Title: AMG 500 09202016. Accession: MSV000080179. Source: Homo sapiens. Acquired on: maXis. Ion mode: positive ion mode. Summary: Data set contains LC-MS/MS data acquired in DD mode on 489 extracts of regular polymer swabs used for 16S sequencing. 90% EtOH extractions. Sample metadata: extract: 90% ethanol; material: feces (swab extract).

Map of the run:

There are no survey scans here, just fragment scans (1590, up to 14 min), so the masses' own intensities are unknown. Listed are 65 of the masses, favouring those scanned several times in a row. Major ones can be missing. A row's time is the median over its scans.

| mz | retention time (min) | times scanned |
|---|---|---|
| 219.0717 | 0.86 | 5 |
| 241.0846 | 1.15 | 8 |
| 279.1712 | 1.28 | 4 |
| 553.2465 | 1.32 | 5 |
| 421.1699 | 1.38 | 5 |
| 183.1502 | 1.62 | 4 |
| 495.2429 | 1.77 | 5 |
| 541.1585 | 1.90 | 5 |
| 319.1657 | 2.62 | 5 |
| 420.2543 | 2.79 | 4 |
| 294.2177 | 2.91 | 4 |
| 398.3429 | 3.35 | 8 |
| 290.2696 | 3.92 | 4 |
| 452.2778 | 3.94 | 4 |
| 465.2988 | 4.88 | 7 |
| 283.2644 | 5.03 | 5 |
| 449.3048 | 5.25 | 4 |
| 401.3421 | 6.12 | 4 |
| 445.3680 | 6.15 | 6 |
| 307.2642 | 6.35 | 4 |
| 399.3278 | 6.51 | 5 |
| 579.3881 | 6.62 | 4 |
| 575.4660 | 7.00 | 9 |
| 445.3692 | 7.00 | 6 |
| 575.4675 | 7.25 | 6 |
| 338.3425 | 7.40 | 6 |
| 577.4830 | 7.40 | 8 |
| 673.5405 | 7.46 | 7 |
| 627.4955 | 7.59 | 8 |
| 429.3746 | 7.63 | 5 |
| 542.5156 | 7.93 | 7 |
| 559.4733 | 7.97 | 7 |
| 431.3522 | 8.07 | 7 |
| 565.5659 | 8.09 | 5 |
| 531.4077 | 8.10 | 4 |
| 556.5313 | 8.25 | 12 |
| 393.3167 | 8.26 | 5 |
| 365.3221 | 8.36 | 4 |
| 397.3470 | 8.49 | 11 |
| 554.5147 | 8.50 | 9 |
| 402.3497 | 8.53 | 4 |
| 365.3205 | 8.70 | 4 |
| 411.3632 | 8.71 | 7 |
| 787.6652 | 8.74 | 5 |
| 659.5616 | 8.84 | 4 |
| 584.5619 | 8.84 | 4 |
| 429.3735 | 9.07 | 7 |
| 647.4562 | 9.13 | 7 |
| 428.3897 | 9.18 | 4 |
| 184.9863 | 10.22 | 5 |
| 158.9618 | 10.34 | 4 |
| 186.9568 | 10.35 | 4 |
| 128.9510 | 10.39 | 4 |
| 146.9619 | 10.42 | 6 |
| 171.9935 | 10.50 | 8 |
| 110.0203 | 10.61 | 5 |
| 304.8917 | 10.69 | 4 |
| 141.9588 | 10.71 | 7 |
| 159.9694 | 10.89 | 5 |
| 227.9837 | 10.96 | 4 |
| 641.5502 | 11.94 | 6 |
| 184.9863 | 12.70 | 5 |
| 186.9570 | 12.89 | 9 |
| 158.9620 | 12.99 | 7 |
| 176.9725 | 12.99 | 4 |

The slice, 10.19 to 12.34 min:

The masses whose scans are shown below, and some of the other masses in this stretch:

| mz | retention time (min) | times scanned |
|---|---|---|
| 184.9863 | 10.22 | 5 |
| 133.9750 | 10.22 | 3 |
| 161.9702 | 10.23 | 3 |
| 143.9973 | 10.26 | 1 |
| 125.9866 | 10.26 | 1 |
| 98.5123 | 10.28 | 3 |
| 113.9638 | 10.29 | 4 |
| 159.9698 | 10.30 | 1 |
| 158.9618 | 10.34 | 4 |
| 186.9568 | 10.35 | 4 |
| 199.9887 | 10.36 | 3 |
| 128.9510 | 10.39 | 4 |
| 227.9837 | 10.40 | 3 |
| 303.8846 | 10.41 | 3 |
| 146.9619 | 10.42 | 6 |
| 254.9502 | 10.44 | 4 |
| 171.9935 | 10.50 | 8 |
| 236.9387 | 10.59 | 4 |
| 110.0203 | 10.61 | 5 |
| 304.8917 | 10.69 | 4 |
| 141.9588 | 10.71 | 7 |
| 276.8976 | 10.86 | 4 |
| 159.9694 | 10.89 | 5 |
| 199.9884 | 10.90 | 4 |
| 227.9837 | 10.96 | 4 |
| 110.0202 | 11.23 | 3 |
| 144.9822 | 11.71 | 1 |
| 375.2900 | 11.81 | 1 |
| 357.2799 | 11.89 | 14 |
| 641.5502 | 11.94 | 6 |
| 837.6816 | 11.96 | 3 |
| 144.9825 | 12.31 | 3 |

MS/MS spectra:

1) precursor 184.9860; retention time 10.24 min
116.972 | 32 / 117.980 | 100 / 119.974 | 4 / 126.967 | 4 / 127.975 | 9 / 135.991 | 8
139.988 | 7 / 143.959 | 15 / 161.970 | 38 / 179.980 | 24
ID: Reads as inorganic or metal-containing ion. Confidence 0.80.

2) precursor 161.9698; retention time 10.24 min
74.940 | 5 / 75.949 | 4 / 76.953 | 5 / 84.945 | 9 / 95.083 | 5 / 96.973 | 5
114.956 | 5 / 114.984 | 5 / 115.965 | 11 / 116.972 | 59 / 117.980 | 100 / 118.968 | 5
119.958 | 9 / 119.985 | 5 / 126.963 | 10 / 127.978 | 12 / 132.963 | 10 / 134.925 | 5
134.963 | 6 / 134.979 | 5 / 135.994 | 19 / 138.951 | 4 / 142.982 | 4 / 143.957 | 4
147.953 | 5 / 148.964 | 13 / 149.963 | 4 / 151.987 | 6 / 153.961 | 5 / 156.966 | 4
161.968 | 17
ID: Reads as inorganic or metal-containing ion. Confidence 0.80.

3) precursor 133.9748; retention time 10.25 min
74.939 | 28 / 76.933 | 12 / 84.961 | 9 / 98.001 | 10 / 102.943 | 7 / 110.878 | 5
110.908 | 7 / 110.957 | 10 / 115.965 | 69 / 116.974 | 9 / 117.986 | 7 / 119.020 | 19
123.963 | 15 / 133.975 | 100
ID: Reads as inorganic or metal-containing ion. This scan alone may not settle the call. Confidence 0.78.

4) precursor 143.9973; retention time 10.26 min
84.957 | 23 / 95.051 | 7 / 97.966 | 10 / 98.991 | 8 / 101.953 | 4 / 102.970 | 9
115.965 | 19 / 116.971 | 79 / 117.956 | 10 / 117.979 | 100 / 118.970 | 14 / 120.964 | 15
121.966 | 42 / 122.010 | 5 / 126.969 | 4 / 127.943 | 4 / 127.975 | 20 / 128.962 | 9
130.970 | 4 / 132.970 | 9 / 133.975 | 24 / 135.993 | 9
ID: Reads as inorganic or metal-containing ion. Confidence 0.80.

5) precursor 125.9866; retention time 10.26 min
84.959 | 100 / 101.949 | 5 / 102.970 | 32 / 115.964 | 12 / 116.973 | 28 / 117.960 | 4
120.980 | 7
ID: Reads as inorganic or metal-containing ion. Confidence 0.80.

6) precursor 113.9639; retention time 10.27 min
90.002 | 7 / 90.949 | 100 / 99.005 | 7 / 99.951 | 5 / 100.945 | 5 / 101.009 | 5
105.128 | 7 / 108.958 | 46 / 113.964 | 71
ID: Reads as inorganic or metal-containing ion. Confidence 0.80.

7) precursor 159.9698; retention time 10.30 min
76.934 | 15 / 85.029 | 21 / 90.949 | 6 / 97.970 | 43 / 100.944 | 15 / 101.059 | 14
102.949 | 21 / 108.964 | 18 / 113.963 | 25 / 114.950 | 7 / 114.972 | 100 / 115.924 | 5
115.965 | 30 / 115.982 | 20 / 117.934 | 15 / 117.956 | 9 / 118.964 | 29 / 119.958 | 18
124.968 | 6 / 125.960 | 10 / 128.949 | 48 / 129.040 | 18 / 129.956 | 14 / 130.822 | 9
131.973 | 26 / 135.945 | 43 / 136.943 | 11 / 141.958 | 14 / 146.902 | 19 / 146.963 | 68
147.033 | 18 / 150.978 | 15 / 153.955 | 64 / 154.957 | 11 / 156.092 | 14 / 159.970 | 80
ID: Reads as inorganic or metal-containing ion. Confidence 0.80.

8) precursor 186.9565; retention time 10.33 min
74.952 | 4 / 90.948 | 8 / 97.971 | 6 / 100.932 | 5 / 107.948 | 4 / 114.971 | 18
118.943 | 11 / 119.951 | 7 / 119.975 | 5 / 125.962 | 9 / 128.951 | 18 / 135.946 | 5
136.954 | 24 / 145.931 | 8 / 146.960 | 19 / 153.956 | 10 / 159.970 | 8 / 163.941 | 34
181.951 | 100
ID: Reads as inorganic or metal-containing ion. Confidence 0.80.

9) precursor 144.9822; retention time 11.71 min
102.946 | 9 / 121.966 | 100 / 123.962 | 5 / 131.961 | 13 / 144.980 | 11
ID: Tentative composition C2H7ClO3P+. Much of the strong signal is not assigned to this ion.

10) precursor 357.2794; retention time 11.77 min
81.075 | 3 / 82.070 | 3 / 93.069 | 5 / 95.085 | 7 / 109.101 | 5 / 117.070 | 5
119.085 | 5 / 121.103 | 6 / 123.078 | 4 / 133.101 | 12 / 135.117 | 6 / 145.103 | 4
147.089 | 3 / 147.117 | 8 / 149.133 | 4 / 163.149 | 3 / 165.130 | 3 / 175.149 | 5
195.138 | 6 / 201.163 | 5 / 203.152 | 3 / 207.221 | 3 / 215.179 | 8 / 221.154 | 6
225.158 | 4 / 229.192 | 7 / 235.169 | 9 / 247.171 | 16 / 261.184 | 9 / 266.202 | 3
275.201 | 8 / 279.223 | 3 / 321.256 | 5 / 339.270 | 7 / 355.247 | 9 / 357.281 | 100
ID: Ion formula C24H37O2+; adduct and structure open. Confidence 1.00. Class: Steroids and steroid derivatives.
Peak formulas, by exact mass: m/z 357.281 C24H37O2+ precursor; m/z 339.270 C24H35O+ (H2O lost); m/z 275.201 C18H27O2+ (C6H10 lost); m/z 247.171 C16H23O2+; m/z 235.169 C15H23O2+; m/z 221.154 C14H21O2+; m/z 215.179 C16H23+; m/z 201.163 C15H21+; m/z 195.138 C12H19O2+; m/z 175.149 C13H19+; m/z 163.149 C12H19+; m/z 149.133 C11H17+; m/z 147.117 C11H15+; m/z 135.117 C10H15+; m/z 133.101 C10H13+; m/z 119.085 C9H11+; m/z 117.070 C9H9+; m/z 109.101 C8H13+; m/z 95.085 C7H11+; m/z 93.069 C7H9+

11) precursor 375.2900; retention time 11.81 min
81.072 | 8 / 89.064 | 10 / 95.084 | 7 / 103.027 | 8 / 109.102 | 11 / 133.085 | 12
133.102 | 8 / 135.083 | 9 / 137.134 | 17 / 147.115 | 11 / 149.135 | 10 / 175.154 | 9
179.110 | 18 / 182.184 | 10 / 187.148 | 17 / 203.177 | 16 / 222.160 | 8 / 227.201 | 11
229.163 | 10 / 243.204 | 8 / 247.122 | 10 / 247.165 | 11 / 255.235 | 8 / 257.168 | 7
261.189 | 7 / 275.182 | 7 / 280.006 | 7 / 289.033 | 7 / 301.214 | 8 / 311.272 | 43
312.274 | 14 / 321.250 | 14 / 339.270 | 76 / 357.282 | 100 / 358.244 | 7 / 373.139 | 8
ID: Ion formula C24H39O3+; adduct and structure open. Confidence 1.00. Class: Steroids and steroid derivatives.
Peak formulas, by exact mass: m/z 357.282 C24H37O2+ (H2O lost); m/z 339.270 C24H35O+ (2 H2O lost); m/z 227.201 C14H27O2+; m/z 187.148 C14H19+; m/z 137.134 C10H17+; m/z 133.102 C10H13+; m/z 109.102 C8H13+

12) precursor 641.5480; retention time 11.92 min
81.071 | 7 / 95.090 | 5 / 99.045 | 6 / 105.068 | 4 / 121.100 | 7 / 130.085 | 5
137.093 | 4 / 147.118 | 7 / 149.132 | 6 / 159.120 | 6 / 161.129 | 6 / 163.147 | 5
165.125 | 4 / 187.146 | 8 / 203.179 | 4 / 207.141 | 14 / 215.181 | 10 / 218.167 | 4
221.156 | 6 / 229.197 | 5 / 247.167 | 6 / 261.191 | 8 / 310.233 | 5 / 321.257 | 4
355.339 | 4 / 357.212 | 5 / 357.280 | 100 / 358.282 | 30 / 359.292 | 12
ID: Tentative composition C42H73O4+. This scan alone may not settle the call. Confidence 0.73.
Peak formulas, by exact mass: m/z 357.280 C24H37O2+; m/z 355.339 C26H43+; m/z 321.257 C24H33+; m/z 229.197 C17H25+; m/z 215.181 C16H23+; m/z 203.179 C15H23+; m/z 147.118 C11H15+; m/z 99.045 C5H7O2+; m/z 81.071 C6H9+

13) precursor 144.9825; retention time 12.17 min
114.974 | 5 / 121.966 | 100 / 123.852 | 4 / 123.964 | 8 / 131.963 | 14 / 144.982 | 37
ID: Reads as inorganic or metal-containing ion. Confidence 0.80.

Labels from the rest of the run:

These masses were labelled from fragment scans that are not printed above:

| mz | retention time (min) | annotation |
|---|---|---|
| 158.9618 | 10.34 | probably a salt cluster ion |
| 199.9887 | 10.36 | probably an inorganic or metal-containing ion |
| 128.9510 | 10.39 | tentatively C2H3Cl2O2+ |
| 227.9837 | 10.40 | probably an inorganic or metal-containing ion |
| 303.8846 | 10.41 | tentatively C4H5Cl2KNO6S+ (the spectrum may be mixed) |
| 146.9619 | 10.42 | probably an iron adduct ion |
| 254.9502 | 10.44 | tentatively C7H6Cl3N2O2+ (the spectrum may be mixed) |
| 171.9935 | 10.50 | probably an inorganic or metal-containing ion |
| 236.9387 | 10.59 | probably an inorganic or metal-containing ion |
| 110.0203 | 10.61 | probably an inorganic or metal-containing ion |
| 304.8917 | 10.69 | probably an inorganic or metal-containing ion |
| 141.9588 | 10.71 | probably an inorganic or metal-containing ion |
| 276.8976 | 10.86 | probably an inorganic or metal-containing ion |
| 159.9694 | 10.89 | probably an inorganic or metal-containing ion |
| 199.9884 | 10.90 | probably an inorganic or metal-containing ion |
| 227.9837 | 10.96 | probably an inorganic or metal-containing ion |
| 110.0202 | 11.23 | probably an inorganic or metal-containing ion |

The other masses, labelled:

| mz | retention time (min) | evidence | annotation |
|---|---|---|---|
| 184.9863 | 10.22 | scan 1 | probably an inorganic or metal-containing ion |
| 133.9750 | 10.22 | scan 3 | probably an inorganic or metal-containing ion |
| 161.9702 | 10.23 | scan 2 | probably an inorganic or metal-containing ion |
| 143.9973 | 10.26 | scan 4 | probably an inorganic or metal-containing ion |
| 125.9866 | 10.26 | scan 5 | probably an inorganic or metal-containing ion |
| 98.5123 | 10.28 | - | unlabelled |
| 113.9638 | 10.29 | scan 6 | probably an inorganic or metal-containing ion |
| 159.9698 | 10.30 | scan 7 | probably an inorganic or metal-containing ion |
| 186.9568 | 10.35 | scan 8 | probably an inorganic or metal-containing ion |
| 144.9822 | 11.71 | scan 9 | tentatively C2H7ClO3P+ (the spectrum may be mixed) |
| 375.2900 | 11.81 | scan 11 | C24H39O3+ |
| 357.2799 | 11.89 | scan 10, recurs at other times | C24H37O2+ (perhaps background, or a peak's tail) |
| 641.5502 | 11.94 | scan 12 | tentatively C42H73O4+ |
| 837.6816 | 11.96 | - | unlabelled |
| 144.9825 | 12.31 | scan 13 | probably an inorganic or metal-containing ion |